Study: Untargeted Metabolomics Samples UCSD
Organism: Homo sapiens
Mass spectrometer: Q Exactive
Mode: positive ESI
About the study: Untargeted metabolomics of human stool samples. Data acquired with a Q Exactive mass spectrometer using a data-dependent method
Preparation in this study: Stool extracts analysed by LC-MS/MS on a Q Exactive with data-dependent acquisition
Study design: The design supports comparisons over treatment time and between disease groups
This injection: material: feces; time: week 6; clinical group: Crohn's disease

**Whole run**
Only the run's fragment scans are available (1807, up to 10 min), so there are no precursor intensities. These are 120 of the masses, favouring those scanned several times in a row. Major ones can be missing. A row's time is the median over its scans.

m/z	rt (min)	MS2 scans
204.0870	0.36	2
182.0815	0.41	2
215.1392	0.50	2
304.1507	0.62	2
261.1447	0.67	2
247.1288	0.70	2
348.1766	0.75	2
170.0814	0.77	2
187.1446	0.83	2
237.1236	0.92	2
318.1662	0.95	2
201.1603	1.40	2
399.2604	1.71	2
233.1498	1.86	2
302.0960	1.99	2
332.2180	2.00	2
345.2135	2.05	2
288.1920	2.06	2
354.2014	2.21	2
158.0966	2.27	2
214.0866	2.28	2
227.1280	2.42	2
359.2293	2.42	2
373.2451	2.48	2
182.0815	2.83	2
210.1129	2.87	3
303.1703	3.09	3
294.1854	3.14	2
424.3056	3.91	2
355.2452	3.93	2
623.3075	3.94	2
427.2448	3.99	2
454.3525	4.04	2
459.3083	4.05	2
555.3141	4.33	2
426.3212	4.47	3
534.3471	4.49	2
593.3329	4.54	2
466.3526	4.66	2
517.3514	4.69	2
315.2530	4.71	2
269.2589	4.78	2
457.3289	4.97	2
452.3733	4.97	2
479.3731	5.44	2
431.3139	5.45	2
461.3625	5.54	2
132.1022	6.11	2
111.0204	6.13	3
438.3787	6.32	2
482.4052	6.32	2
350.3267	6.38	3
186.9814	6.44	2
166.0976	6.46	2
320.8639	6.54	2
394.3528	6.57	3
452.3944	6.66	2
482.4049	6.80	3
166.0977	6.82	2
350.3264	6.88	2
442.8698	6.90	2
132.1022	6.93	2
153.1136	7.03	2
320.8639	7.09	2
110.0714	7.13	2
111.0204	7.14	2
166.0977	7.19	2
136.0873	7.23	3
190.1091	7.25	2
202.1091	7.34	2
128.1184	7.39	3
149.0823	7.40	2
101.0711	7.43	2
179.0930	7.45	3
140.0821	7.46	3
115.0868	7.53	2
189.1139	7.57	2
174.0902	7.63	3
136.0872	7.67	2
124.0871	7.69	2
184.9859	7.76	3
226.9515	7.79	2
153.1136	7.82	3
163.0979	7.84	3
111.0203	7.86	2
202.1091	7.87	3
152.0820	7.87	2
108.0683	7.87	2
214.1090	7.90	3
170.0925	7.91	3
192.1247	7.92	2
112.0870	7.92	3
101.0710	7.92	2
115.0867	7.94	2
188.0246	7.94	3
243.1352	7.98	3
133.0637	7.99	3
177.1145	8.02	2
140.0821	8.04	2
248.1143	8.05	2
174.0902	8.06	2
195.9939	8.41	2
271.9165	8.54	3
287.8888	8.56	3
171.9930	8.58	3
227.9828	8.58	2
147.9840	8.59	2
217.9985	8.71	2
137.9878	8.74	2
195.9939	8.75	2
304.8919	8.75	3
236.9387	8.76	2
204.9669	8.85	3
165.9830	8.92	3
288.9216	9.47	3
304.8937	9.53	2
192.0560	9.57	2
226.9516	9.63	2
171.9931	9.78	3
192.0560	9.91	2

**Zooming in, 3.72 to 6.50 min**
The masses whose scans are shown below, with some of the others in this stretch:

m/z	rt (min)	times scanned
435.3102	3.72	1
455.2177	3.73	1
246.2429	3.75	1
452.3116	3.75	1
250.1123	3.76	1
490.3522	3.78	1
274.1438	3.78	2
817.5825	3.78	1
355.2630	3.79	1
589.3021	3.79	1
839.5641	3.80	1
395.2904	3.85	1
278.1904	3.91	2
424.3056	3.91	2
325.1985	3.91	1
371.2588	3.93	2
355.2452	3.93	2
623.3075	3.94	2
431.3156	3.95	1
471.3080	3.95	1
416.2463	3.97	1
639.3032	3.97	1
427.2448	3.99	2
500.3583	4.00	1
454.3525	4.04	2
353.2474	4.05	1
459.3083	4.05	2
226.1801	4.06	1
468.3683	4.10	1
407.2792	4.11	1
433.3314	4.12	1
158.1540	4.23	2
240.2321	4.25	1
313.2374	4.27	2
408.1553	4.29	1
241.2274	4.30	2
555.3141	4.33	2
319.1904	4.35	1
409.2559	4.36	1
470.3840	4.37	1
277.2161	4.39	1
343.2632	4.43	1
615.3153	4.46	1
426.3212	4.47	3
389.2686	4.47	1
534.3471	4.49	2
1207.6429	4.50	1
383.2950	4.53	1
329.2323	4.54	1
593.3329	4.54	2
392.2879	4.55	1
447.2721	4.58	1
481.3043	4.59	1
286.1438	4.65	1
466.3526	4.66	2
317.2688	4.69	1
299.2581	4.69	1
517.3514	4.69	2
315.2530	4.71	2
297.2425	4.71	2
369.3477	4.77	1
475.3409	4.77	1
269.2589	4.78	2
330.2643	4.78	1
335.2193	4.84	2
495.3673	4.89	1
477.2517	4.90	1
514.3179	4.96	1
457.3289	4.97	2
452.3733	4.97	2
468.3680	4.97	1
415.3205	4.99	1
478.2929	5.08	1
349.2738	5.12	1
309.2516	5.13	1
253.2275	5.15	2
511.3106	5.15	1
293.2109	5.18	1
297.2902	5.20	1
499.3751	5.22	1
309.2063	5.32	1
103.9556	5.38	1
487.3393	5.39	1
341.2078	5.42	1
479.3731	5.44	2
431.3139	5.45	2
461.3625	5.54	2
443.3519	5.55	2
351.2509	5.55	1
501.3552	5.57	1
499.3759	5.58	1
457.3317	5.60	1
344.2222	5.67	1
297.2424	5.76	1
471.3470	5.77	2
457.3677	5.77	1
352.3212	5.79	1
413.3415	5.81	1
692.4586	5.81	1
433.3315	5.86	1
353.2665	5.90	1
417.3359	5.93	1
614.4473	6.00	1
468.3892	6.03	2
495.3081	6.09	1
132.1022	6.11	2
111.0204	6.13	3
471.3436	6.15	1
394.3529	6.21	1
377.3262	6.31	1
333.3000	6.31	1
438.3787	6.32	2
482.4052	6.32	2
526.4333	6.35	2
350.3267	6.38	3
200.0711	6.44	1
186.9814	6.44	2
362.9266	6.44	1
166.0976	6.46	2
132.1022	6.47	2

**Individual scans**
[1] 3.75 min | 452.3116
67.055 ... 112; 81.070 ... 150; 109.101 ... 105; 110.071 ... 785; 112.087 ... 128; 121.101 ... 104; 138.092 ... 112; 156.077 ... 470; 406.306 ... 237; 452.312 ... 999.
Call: Best ion formula, uncertain: C24H42N3O5+.
Structure candidates for C24H41N3O5 [M+H]+, most likely first:
O=C(O)CCCCCCCCCCCCCCCCC(=O)NC(Cc1cnc[nH]1)C(=O)O (in silico) 0.11
not listed 0.89
Annotated peaks:
67.055 C5H7+
81.070 C6H9+
109.101 C8H13+
110.071 C5H8N3+
112.087 C5H10N3+
121.101 C9H13+
138.092 C8H12NO+
156.077 C6H10N3O2+
406.306 C23H40N3O3+ loss of CH2O2
452.312 C24H42N3O5+ (precursor)

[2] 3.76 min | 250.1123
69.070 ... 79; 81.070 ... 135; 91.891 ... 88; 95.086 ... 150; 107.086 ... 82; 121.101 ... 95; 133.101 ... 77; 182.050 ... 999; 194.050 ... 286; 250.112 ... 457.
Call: Best ion formula, uncertain: C11H16N5S+.
Structure candidates for C11H15N5S [M+H]+, most likely first:
N-(3-methylbut-2-enyl)-2-methylsulfanyl-7H-purin-6-amine, CSc1nc(NCC=C(C)C)c2[nH]cnc2n1 0.35
not listed 0.65
Annotated peaks:
69.070 C5H9+
81.070 C6H9+
95.086 C7H11+
107.086 C8H11+
182.050 C6H8N5S+ loss of C5H8
194.050 C7H8N5S+ loss of C4H8
250.112 C11H16N5S+ (precursor)

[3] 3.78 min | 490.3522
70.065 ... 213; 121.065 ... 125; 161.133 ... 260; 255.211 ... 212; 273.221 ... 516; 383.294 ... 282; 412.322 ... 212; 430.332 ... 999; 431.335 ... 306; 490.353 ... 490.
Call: Likely formula C29H47NO5 ([M+H]+, ion C29H48NO5+).
Structure candidates for C29H47NO5 [M+H]+, most likely first:
CC(=O)OC1CC(CO)CNC12OC1CC3C4CCC5CC(O)CCC5(C)C4CCC3(C)C1C2C (in silico) 0.10
not listed 0.90
Annotated peaks:
70.065 C4H8N+
121.065 C8H9O+
161.133 C12H17+
255.211 C19H27+
273.221 C19H29O+
383.294 C26H39O2+
412.322 C27H42NO2+ loss of C2H6O3
430.332 C27H44NO3+ loss of C2H4O2
490.353 C29H48NO5+ (precursor)

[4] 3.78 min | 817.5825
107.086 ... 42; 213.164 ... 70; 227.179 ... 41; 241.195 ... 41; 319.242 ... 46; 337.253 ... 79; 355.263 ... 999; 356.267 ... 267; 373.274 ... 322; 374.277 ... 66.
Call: The ion is C48H81O10+.
Annotated peaks:
107.086 C8H11+
213.164 C16H21+
227.179 C17H23+
241.195 C18H25+
319.242 C24H31+
337.253 C24H33O+
355.263 C24H35O2+
373.274 C24H37O3+

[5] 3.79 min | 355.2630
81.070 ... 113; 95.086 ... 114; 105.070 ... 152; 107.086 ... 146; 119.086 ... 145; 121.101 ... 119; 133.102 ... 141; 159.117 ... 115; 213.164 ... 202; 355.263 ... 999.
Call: The ion is C24H35O2+. Likely class: Steroids and steroid derivatives.
Structure candidates for C24H38O4 [M+H-2H2O]+, most likely first:
Apocholic acid, CC(CCC(=O)O)C1CCC2=C3CCC4CC(O)CCC4(C)C3CC(O)C21C 0.19
CC(CCC(=O)O)C1CCC2C3C(O)CC4CCC=CC4(C)C3CC(O)C12C 0.11
not listed 0.70
Annotated peaks:
81.070 C6H9+
95.086 C7H11+
105.070 C8H9+
107.086 C8H11+
119.086 C9H11+
121.101 C9H13+
133.102 C10H13+
159.117 C12H15+
213.164 C16H21+
355.263 C24H35O2+ (precursor)

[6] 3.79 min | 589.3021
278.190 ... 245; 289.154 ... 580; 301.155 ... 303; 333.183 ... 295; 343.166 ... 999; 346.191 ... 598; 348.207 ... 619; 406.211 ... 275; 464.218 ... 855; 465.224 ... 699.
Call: Likely formula C33H40N4O6 ([M+H]+, ion C33H41N4O6+).
Structure candidates for C33H40N4O6 [M+H]+, most likely first:
C=CC1=C(C)C(CC2=NC(=Cc3[nH]c(CC4NC(=O)C(C)=C4CC)c(C)c3CCC(=O)O)C(CCC(=O)O)=C2C)NC1=O 0.50
not listed 0.50
Annotated peaks:
278.190 C20H24N+
289.154 C16H21N2O3+
301.155 C17H21N2O3+
333.183 C21H23N3O+•
343.166 C19H23N2O4+
346.191 C22H24N3O+
348.207 C22H26N3O+
406.211 C21H30N2O6+•
464.218 C26H30N3O5+

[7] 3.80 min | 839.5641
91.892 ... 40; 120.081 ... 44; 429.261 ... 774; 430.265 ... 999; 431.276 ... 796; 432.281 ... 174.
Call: The ion is C48H80NaO10+.
Annotated peaks:
429.261 C24H38NaO5+
431.276 C24H40NaO5+

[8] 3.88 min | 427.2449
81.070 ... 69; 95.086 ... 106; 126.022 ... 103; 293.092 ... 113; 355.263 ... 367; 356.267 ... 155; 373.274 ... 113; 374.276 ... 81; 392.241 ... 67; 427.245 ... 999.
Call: Likely 3a-7,12-diketo-cholanic-acid, CC(CCC(=O)O)C1CCC2C3C(=O)CC4CC(O)CCC4(C)C3CC(=O)C12C or a close isomer (C24H36O5, [M+Na]+). Another ion of the same compound would help confirm this.
Annotated peaks:
81.070 C6H9+
95.086 C7H11+
427.245 C24H36NaO5+ (precursor)

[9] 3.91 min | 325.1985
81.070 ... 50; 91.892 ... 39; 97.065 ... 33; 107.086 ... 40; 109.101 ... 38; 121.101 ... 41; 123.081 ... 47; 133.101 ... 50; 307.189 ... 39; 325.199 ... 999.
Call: Likely formula C16H30O5 ([M+Na]+, ion C16H30NaO5+). Another ion of the same compound would help confirm this.
Annotated peaks:
81.070 C6H9+
97.065 C6H9O+
107.086 C8H11+
109.101 C8H13+
121.101 C9H13+
123.081 C8H11O+
133.101 C10H13+
307.189 C16H28NaO4+ loss of H2O
325.199 C16H30NaO5+ (precursor)

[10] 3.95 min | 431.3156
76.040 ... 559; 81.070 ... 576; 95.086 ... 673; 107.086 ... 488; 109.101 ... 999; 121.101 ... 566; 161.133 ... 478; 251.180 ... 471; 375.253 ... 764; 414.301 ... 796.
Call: The ion is C27H43O4+.
Annotated peaks:
81.070 C6H9+
95.086 C7H11+
107.086 C8H11+
109.101 C8H13+
121.101 C9H13+
161.133 C12H17+
375.253 C23H35O4+ loss of C4H8

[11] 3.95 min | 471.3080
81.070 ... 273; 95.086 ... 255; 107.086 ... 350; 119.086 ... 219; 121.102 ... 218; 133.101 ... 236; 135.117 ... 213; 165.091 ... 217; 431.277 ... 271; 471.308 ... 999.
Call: Formula candidates: C22H48O8P+ 0.14. By mass alone: 165.091 C10H13O2+, 135.117 C10H15+, 133.101 C10H13+, 121.102 C9H13+, 119.086 C9H11+, 107.086 C8H11+, 95.086 C7H11+, 81.070 C6H9+.

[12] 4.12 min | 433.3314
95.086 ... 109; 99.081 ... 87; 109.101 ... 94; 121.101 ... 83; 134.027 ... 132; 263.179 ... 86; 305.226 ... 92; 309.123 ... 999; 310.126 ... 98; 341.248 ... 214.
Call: Best ion formula, uncertain: C27H45O4+. Much of the strong signal is not assigned to this ion.

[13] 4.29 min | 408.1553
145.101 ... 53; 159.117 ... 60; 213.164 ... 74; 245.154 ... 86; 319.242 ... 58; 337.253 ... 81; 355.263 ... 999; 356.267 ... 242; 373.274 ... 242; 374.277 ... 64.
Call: By mass alone: 159.117 C12H15+, 145.101 C11H13+.

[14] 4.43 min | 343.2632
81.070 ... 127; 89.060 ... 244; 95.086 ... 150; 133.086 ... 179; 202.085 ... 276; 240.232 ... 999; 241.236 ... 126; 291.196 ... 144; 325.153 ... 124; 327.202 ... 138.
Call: Best ion formula, uncertain: C23H35O2+. Much of the strong signal is not assigned to this ion.

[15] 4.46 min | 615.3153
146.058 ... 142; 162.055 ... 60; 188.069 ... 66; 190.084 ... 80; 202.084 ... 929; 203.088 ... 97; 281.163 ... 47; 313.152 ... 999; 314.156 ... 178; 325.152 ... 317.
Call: [M+Na]+ of C33H44N4O6, probably Urobilinogen, CCC1=C(C)C(Cc2[nH]c(Cc3[nH]c(CC4NC(=O)C(C)=C4CC)c(C)c3CCC(=O)O)c(CCC(=O)O)c2C)NC1=O. Likely class: Tetrapyrroles and derivatives.
Structure candidates for C33H44N4O6 [M+Na]+, most likely first:
Urobilinogen, CCC1=C(C)C(Cc2[nH]c(Cc3[nH]c(CC4NC(=O)C(C)=C4CC)c(C)c3CCC(=O)O)c(CCC(=O)O)c2C)NC1=O 0.72
CCC1=C(C)C(Cc2[nH]c(Cc3[nH]c(CC4NC(=O)C(CC)=C4C)c(C)c3CCC(=O)O)c(CCC(=O)O)c2C)NC1=O 0.08
not listed 0.20
Annotated peaks:
146.058 C7H9NNaO+
162.055 C9H8NO2+
188.069 C9H11NNaO2+
190.084 C9H13NNaO2+
202.084 C10H13NNaO2+
281.163 C16H22N2NaO+
313.152 C16H22N2NaO3+
325.152 C17H22N2NaO3+

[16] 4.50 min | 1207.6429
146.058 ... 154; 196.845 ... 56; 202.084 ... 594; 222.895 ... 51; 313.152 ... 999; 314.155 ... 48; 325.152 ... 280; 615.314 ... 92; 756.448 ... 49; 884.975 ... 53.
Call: Elutes with scan 15, and the two masses fit one molecule, C33H44N4O6, as [M+Na]+ there and [2M+Na]+ here. That would make the ion C66H88N8NaO12+.
Annotated peaks:
146.058 C7H9NNaO+

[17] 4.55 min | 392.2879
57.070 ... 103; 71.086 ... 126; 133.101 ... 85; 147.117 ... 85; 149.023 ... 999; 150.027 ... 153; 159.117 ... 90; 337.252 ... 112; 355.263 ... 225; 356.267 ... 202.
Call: The ion is C24H39O4+. The selected precursor is its M+1 isotope peak.

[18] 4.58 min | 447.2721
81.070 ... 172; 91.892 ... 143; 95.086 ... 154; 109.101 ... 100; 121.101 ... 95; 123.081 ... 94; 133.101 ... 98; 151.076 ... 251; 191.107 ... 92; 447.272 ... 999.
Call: Best ion formula, uncertain: C24H40NaO6+.
Annotated peaks:
81.070 C6H9+
95.086 C7H11+
109.101 C8H13+
121.101 C9H13+
123.081 C8H11O+
133.101 C10H13+
151.076 C9H11O2+
191.107 C12H15O2+
447.272 C24H40NaO6+ (precursor)

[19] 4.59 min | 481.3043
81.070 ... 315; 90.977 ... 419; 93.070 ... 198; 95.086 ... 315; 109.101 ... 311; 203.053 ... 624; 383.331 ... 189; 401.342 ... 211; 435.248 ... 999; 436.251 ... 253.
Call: By mass alone: 109.101 C8H13+, 95.086 C7H11+, 93.070 C7H9+, 81.070 C6H9+.

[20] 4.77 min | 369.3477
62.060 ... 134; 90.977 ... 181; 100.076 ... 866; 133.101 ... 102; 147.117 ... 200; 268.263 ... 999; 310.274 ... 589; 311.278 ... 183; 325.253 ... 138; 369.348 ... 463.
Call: The ion is C22H45N2O2+. A better scan would help confirm this.
Annotated peaks:
62.060 C2H8NO+
100.076 C5H10NO+
133.101 C10H13+
147.117 C11H15+
268.263 C17H34NO+
310.274 C19H36NO2+ loss of C3H9N
369.348 C22H45N2O2+ (precursor)

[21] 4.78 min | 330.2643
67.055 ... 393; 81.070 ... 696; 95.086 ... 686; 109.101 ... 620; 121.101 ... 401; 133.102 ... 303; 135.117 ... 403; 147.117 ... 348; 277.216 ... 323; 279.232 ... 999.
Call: The ion is C18H36NO4+.
Annotated peaks:
67.055 C5H7+
81.070 C6H9+
95.086 C7H11+
109.101 C8H13+
121.101 C9H13+
133.102 C10H13+
135.117 C10H15+
147.117 C11H15+
277.216 C18H29O2+ loss of 2 H2O + NH3

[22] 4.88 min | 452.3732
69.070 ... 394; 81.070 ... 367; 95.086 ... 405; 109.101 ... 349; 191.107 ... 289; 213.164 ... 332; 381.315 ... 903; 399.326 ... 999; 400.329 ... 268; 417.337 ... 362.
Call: Likely formula C27H46O4 ([M+NH4]+, ion C27H50NO4+).
Annotated peaks:
69.070 C5H9+
81.070 C6H9+
95.086 C7H11+
109.101 C8H13+
191.107 C12H15O2+
213.164 C16H21+
381.315 C27H41O+
399.326 C27H43O2+ loss of 2 H2O + NH3
417.337 C27H45O3+ loss of H2O + NH3

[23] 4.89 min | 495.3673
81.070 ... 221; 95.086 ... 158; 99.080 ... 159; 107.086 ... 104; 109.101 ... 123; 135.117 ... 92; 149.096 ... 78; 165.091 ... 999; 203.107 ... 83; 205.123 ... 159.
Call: Likely formula C29H50O6 ([M+H]+, ion C29H51O6+).
Annotated peaks:
81.070 C6H9+
95.086 C7H11+
99.080 C6H11O+
107.086 C8H11+
109.101 C8H13+
135.117 C10H15+
149.096 C10H13O+
165.091 C10H13O2+
203.107 C13H15O2+
205.123 C13H17O2+

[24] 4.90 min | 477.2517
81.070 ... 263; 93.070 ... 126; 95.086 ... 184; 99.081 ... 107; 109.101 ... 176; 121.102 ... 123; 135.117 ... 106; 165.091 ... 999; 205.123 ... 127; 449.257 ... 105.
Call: Formula candidates: C26H38ClN2O4+ 0.28; C25H38N2O5P+ 0.22. Neutral losses: CO to 449.257. By mass alone: 135.117 C10H15+, 121.102 C9H13+, 109.101 C8H13+, 99.081 C6H11O+, 95.086 C7H11+, 93.070 C7H9+, 81.070 C6H9+.

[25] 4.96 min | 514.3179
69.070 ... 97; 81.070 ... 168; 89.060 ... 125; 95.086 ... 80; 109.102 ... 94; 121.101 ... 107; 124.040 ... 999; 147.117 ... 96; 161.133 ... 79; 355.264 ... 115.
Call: Formula candidates: C30H44NO6+ 0.31. By mass alone: 161.133 C12H17+, 147.117 C11H15+, 124.040 C6H6NO2+, 121.101 C9H13+, 109.102 C8H13+, 95.086 C7H11+, 89.060 C4H9O2+, 81.070 C6H9+, 69.070 C5H9+.

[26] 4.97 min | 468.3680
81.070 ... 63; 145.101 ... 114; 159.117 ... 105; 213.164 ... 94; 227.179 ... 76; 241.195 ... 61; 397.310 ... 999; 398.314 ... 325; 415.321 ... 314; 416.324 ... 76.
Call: [M+NH4]+, C27H46O5, CC(CCCC(C)C1CCC2C3C(O)CC4CC(O)CCC4(C)C3CC(O)C12C)C(=O)O, trihydroxycholestanoic acid [level 2].
Annotated peaks:
81.070 C6H9+
145.101 C11H13+
159.117 C12H15+
213.164 C16H21+
227.179 C17H23+
241.195 C18H25+
397.310 C27H41O2+
415.321 C27H43O3+ loss of 2 H2O + NH3

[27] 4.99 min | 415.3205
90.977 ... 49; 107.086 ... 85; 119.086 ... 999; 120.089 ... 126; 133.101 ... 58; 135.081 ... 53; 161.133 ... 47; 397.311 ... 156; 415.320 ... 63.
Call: Elutes with scan 26, and together they fit one molecule, C27H46O5, as [M+NH4]+ there and [M+H-2H2O]+ here. That would make the ion C27H43O3+.
Annotated peaks:
107.086 C8H11+
119.086 C9H11+
133.101 C10H13+
135.081 C9H11O+
161.133 C12H17+
397.311 C27H41O2+ loss of H2O
415.320 C27H43O3+ (precursor)

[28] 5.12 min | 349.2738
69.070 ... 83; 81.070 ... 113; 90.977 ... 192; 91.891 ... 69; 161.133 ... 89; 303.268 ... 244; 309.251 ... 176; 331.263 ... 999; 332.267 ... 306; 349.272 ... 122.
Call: Likely formula C22H36O3 ([M+H]+, ion C22H37O3+).
Annotated peaks:
69.070 C5H9+
81.070 C6H9+
161.133 C12H17+
303.268 C21H35O+ loss of CH2O2
331.263 C22H35O2+ loss of H2O
349.272 C22H37O3+ (precursor)

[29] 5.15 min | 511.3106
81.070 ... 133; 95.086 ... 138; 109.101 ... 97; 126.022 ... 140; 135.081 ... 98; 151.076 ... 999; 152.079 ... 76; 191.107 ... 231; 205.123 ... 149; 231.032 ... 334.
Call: By mass alone: 151.076 C9H11O2+, 135.081 C9H11O+, 109.101 C8H13+, 95.086 C7H11+, 81.070 C6H9+.

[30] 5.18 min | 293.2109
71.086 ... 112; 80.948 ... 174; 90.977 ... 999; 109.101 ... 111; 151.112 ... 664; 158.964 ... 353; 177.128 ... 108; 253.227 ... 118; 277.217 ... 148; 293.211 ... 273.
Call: The ion is C18H29O3+. A better scan would help confirm this. Much of the strong signal is not assigned to this ion.

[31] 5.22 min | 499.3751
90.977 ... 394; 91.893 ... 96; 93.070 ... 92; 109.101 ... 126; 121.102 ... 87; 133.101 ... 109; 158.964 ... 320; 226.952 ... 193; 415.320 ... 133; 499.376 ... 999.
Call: Best ion formula, uncertain: C30H52NaO4+. A better scan would help confirm this.

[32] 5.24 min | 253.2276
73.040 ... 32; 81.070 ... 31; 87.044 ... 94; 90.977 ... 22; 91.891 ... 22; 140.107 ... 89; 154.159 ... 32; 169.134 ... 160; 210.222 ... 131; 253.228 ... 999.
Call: The ion is C15H29N2O+.
Annotated peaks:
73.040 C2H5N2O+
81.070 C6H9+
140.107 C8H14NO+
154.159 C10H20N+ loss of C5H9NO
169.134 C9H17N2O+ loss of C6H12
210.222 C14H28N+ loss of HNCO
253.228 C15H29N2O+ (precursor)

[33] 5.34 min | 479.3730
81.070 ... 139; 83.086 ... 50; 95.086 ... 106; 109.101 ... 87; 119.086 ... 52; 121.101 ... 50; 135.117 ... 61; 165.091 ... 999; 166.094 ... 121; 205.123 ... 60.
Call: Likely formula C29H50O5 ([M+H]+, ion C29H51O5+).
Annotated peaks:
81.070 C6H9+
83.086 C6H11+
95.086 C7H11+
109.101 C8H13+
119.086 C9H11+
121.101 C9H13+
135.117 C10H15+
165.091 C10H13O2+
205.123 C13H17O2+

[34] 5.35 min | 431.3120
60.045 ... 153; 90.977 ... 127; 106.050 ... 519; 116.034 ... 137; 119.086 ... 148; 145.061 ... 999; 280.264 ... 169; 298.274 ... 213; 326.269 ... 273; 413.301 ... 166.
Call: Likely formula C22H42N2O6 ([M+H]+, ion C22H43N2O6+). Likely class: Carboxylic acids and derivatives.
Annotated peaks:
60.045 C2H6NO+
106.050 C3H8NO3+
116.034 C4H6NO3+
119.086 C9H11+
145.061 C5H9N2O3+
280.264 C18H34NO+
298.274 C18H36NO2+
326.269 C19H36NO3+
413.301 C22H41N2O5+ loss of H2O

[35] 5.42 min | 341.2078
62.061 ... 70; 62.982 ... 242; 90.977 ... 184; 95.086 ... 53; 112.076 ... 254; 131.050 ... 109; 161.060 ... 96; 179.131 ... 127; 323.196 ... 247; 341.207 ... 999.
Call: By mass alone: 112.076 C6H10NO+, 95.086 C7H11+, 62.061 C2H8NO+.

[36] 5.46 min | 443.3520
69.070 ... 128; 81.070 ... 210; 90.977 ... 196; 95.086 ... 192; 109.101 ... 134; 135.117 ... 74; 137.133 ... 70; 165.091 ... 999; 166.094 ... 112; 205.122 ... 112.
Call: The ion is C29H47O3+.
Annotated peaks:
69.070 C5H9+
81.070 C6H9+
95.086 C7H11+
109.101 C8H13+
135.117 C10H15+
137.133 C10H17+
165.091 C10H13O2+
205.122 C13H17O2+

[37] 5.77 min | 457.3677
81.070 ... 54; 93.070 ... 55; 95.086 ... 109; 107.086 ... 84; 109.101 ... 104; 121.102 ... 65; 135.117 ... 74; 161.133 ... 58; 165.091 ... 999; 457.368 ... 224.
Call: Likely formula C30H48O3 ([M+H]+, ion C30H49O3+).
Structure candidates for C30H48O3 [M+H]+, most likely first:
Oleanolic acid, CC1(C)CCC2(C(=O)O)CCC3(C)C(=CCC4C5(C)CCC(O)C(C)(C)C5CCC43C)C2C1 0.28
Ursolic acid, CC1CCC2(C(=O)O)CCC3(C)C(=CCC4C5(C)CCC(O)C(C)(C)C5CCC43C)C2C1C 0.12
Katonic acid, CC1(C(=O)O)CCC2(C)CCC3(C)C(=CCC4C5(C)CCC(O)C(C)(C)C5CCC43C)C2C1 0.11
Dulcioic acid, CC1C(C(=O)O)CCC2(C)CCC3(C)C(=CCC4C5(C)CCC(O)C(C)(C)C5CCC43C)C12 0.09
Betulinic Acid, C=C(C)C1CCC2(C(=O)O)CCC3(C)C(CCC4C5(C)CCC(O)C(C)(C)C5CCC43C)C12 0.05
not listed 0.35
Annotated peaks:
81.070 C6H9+
93.070 C7H9+
95.086 C7H11+
107.086 C8H11+
109.101 C8H13+
121.102 C9H13+
135.117 C10H15+
161.133 C12H17+
165.091 C10H13O2+
457.368 C30H49O3+ (precursor)

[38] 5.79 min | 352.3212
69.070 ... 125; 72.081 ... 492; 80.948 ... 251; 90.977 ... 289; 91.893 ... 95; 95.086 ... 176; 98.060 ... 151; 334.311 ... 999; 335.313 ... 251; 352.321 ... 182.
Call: The ion is C22H42NO2+. A better scan would help confirm this.
Annotated peaks:
69.070 C5H9+
72.081 C4H10N+
95.086 C7H11+
98.060 C5H8NO+
334.311 C22H40NO+ loss of H2O
352.321 C22H42NO2+ (precursor)

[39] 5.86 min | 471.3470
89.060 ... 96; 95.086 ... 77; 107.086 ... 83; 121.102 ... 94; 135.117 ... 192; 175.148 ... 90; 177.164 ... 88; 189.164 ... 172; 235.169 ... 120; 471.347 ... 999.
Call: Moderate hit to enoxolone, CC1(C(=O)O)CCC2(C)CCC3(C)C(=CC(=O)C4C5(C)CCC(O)C(C)(C)C5CCC43C)C2C1; C30H46O4 as [M+H]+. The formula is firmer than the structure. Alternative with the same formula: CC1(C(=O)O)CCC2(C)CCC3(C)C(=C2C1)CC(=O)C1C2(C)CCC(O)C(C)(C)C2CCC13C.
Annotated peaks:
95.086 C7H11+
107.086 C8H11+
121.102 C9H13+
135.117 C10H15+
175.148 C13H19+
177.164 C13H21+
189.164 C14H21+
235.169 C15H23O2+
471.347 C30H47O4+ (precursor)

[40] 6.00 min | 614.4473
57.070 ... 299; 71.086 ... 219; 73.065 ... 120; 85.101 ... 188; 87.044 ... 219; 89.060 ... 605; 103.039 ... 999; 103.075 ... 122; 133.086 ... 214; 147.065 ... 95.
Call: Likely CCCCCCCCCCCCOCCOCCOCCOCCOCCOCCOCCOCCOCC(=O)O or a close isomer (C30H60O11, [M+NH4]+).
Annotated peaks:
57.070 C4H9+
71.086 C5H11+
73.065 C4H9O+
85.101 C6H13+
87.044 C4H7O2+
89.060 C4H9O2+
103.039 C4H7O3+
103.075 C5H11O2+
133.086 C6H13O3+
147.065 C6H11O4+

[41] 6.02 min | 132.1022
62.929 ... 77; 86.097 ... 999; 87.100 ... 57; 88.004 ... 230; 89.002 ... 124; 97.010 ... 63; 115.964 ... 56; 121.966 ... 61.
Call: Likely formula C6H13NO2 ([M+H]+, ion C6H14NO2+).
Structure candidates for C6H13NO2 [M+H]+, most likely first:
Leucine, CC(C)CC(N)C(=O)O 0.13
Isoleucine, CCC(C)C(N)C(=O)O 0.06
Norleucine, CCCCC(N)C(=O)O 0.04
not listed 0.77
Annotated peaks:
86.097 C5H12N+ loss of CH2O2

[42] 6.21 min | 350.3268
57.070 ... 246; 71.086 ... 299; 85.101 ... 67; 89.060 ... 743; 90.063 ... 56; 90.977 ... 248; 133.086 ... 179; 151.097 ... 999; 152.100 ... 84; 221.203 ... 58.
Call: Likely formula C19H40O4 ([M+NH4]+, ion C19H44NO4+). Likely class: Organooxygen compounds.
Structure candidates for C19H40O4 [M+NH4]+, most likely first:
2-[2-(2-tridecoxyethoxy)ethoxy]ethanol, CCCCCCCCCCCCCOCCOCCOCCO 0.50
2-[2-(2-tridecan-2-yloxyethoxy)ethoxy]ethanol, CCCCCCCCCCCC(C)OCCOCCOCCO 0.09
not listed 0.41
Annotated peaks:
57.070 C4H9+
71.086 C5H11+
85.101 C6H13+
151.097 C6H15O4+

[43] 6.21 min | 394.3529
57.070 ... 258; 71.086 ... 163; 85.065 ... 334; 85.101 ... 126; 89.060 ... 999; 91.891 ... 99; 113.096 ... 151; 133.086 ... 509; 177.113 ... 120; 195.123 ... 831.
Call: Likely formula C21H44O5 ([M+NH4]+, ion C21H48NO5+).
Annotated peaks:
57.070 C4H9+
71.086 C5H11+
85.065 C5H9O+
85.101 C6H13+
113.096 C7H13O+
195.123 C8H19O5+

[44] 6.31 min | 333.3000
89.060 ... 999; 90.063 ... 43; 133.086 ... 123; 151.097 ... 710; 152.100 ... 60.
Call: Comes out with scan 42, and the two masses fit one molecule, C19H40O4, as [M+NH4]+ there and [M+H]+ here. Likely 2-[2-(2-tridecoxyethoxy)ethoxy]ethanol, CCCCCCCCCCCCCOCCOCCOCCO or a close isomer (C19H40O4, [M+H]+).
Annotated peaks:
151.097 C6H15O4+

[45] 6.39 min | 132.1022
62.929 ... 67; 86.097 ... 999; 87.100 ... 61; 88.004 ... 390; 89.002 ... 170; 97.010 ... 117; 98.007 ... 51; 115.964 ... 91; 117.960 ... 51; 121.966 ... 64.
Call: Likely formula C6H13NO2 ([M+H]+, ion C6H14NO2+).
Structure candidates for C6H13NO2 [M+H]+, most likely first:
Leucine, CC(C)CC(N)C(=O)O 0.13
Isoleucine, CCC(C)C(N)C(=O)O 0.06
Norleucine, CCCCC(N)C(=O)O 0.04
not listed 0.77
Annotated peaks:
86.097 C5H12N+ loss of CH2O2

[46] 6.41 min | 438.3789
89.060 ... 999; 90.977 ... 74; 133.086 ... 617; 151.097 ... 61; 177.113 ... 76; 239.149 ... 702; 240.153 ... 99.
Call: Likely formula C23H48O6 ([M+NH4]+, ion C23H52NO6+).
Structure candidates for C23H48O6 [M+NH4]+, most likely first:
2-[2-[2-[2-(2-tridecoxyethoxy)ethoxy]ethoxy]ethoxy]ethanol, CCCCCCCCCCCCCOCCOCCOCCOCCOCCO 0.13
CCCCCCCCCCCC(C)OCCOCCOCCOCCOCCO (in silico) 0.08
CCCCCCCC(CCCCC)OCCOCCOCCOCCOCCO 0.03
not listed 0.76
Annotated peaks:
151.097 C6H15O4+
239.149 C10H23O6+

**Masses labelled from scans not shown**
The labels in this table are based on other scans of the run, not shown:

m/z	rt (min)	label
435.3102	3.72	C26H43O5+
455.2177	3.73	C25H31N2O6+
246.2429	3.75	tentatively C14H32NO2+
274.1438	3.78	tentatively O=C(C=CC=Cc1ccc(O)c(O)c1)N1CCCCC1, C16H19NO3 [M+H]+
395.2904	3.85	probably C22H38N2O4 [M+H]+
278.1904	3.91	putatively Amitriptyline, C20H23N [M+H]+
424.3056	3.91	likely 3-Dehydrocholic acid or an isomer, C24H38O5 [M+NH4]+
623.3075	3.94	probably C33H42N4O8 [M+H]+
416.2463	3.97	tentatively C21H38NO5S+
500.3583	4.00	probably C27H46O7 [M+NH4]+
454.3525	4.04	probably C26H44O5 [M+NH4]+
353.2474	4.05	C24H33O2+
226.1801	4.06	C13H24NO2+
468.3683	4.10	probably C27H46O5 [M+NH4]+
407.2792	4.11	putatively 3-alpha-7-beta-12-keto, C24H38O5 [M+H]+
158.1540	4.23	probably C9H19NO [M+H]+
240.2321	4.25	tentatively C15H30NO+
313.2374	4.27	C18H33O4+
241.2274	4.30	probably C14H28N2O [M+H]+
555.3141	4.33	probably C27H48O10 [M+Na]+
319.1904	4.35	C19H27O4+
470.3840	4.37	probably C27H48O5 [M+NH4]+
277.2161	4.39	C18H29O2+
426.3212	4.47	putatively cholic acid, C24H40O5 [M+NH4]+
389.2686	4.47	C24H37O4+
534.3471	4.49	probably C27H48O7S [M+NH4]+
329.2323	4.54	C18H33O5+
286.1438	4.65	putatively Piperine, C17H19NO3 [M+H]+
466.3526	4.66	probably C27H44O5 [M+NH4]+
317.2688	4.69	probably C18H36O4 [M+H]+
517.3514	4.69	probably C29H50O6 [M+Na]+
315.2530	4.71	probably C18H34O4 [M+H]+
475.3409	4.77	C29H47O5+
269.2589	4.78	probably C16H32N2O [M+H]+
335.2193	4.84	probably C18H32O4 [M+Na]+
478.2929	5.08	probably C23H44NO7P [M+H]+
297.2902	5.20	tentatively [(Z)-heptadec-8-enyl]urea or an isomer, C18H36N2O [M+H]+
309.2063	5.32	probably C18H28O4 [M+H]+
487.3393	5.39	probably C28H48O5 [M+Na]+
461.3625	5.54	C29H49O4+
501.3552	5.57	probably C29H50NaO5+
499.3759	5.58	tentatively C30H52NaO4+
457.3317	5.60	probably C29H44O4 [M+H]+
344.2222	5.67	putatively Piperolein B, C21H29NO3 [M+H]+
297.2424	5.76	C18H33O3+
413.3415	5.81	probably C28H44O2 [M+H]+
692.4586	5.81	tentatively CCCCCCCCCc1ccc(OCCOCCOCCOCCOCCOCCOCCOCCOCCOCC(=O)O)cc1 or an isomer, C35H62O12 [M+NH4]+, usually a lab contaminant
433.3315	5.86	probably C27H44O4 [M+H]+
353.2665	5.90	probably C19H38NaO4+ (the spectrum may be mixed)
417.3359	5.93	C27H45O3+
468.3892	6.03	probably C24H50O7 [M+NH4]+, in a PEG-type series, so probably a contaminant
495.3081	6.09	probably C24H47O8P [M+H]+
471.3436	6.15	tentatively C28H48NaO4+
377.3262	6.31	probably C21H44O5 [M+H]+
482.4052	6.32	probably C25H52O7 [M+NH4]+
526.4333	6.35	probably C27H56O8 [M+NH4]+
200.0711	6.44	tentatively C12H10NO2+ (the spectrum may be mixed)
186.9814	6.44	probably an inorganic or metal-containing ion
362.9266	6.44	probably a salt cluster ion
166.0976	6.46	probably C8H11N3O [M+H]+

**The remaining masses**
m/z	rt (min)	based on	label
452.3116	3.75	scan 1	tentatively C24H42N3O5+
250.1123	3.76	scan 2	tentatively C11H16N5S+
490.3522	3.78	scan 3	probably C29H47NO5 [M+H]+
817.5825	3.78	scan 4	C48H81O10+
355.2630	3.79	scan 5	C24H35O2+
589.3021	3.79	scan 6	probably C33H40N4O6 [M+H]+
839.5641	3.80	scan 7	C48H80NaO10+
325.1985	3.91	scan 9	probably C16H30O5 [M+Na]+
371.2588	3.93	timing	probably [M+H-2H2O]+ of the molecule that gives 424.3056 (likely 3-Dehydrocholic acid or an isomer)
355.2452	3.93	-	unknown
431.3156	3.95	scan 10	C27H43O4+
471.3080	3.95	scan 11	unknown
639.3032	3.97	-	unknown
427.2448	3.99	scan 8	likely 3a-7,12-diketo-cholanic-acid or an isomer, C24H36O5 [M+Na]+
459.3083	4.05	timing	probably [M+Na]+ of the molecule that gives 454.3525 (C26H44O5)
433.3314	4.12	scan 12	tentatively C27H45O4+ (the spectrum may be mixed)
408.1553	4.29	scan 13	unknown
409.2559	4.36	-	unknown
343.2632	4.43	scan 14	tentatively C23H35O2+ (the spectrum may be mixed)
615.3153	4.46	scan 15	likely Urobilinogen, C33H44N4O6 [M+Na]+
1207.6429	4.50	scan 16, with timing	probably [2M+Na]+ of the molecule that gives 615.3153 (likely Urobilinogen)
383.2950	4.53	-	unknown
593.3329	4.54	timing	probably [M+H]+ of the molecule that gives 615.3153 (likely Urobilinogen)
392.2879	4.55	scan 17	perhaps an isotope peak of C24H39O4+
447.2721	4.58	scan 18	tentatively C24H40NaO6+
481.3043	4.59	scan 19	unknown
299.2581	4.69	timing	probably [M+H-H2O]+ of the molecule that gives 317.2688 (C18H36O4)
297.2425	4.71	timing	probably [M+H-H2O]+ of the molecule that gives 315.2530 (C18H34O4)
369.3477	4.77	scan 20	probably C22H45N2O2+
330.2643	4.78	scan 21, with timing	probably [M+NH4]+ of the molecule that gives 335.2193 (C18H32O4)
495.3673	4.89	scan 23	probably C29H50O6 [M+H]+
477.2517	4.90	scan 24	unknown
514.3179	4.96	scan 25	unknown
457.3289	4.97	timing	probably [M+Na]+ of the molecule that gives 452.3733 (C27H46O4)
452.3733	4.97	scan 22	probably C27H46O4 [M+NH4]+
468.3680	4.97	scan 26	putatively trihydroxycholestanoic acid, C27H46O5 [M+NH4]+
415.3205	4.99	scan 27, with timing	probably [M+H-2H2O]+ of the molecule that gives 468.3680 (putatively trihydroxycholestanoic acid)
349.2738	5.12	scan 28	probably C22H36O3 [M+H]+
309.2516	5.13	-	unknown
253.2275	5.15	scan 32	C15H29N2O+
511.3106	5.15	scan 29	unknown
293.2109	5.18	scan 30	probably C18H29O3+ (the spectrum may be mixed)
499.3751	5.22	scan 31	tentatively C30H52NaO4+
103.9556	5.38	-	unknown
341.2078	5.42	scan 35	unknown
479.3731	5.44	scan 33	probably C29H50O5 [M+H]+
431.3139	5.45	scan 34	probably C22H42N2O6 [M+H]+
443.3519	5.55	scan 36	C29H47O3+
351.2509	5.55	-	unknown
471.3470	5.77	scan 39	tentatively enoxolone or an isomer, C30H46O4 [M+H]+
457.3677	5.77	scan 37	probably C30H48O3 [M+H]+
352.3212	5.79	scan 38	probably C22H42NO2+
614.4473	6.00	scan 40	likely CCCCCCCCCCCCOCCOCCOCCOCCOCCOCCOCCOCCOCC(=O)O or an isomer, C30H60O11 [M+NH4]+, usually a lab contaminant
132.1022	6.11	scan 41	probably C6H13NO2 [M+H]+
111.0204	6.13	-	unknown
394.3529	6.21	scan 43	probably C21H44O5 [M+NH4]+
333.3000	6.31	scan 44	likely 2-[2-(2-tridecoxyethoxy)ethoxy]ethanol or an isomer, C19H40O4 [M+H]+, usually a lab contaminant
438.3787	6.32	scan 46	probably C23H48O6 [M+NH4]+
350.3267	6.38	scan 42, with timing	probably [M+NH4]+ of the molecule that gives 333.3000 (likely 2-[2-(2-tridecoxyethoxy)ethoxy]ethanol or an isomer), usually a lab contaminant
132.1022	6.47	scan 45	probably C6H13NO2 [M+H]+

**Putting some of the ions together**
- At 3.91 min, 2 masses probably come from one molecule, likely 3-Dehydrocholic acid or an isomer (C24H38O5): 424.3056 [M+NH4]+ and 371.2588 [M+H-2H2O]+.
- At 4.04 min, 2 masses probably come from one molecule, C26H44O5: 454.3525 [M+NH4]+ and 459.3083 [M+Na]+.
- At 4.46 min, 3 masses probably come from one molecule, likely Urobilinogen (C33H44N4O6): 615.3153 [M+Na]+, 593.3329 [M+H]+ and 1207.6429 [2M+Na]+.
- At 4.69 min, 2 masses probably come from one molecule, C18H36O4: 317.2688 [M+H]+ and 299.2581 [M+H-H2O]+.
- At 4.71 min, 2 masses probably come from one molecule, C18H34O4: 315.2530 [M+H]+ and 297.2425 [M+H-H2O]+.
- At 4.84 min, 2 masses probably come from one molecule, C18H32O4: 335.2193 [M+Na]+ and 330.2643 [M+NH4]+.
- At 4.97 min, 2 masses probably come from one molecule, C27H46O4: 452.3733 [M+NH4]+ and 457.3289 [M+Na]+.
- At 4.97 min, 2 masses probably come from one molecule, putatively trihydroxycholestanoic acid (C27H46O5): 468.3680 [M+NH4]+ and 415.3205 [M+H-2H2O]+.
- At 6.31 min, 2 masses probably come from one molecule, likely 2-[2-(2-tridecoxyethoxy)ethoxy]ethanol or an isomer (C19H40O4), usually a lab contaminant: 333.3000 [M+H]+ and 350.3267 [M+NH4]+.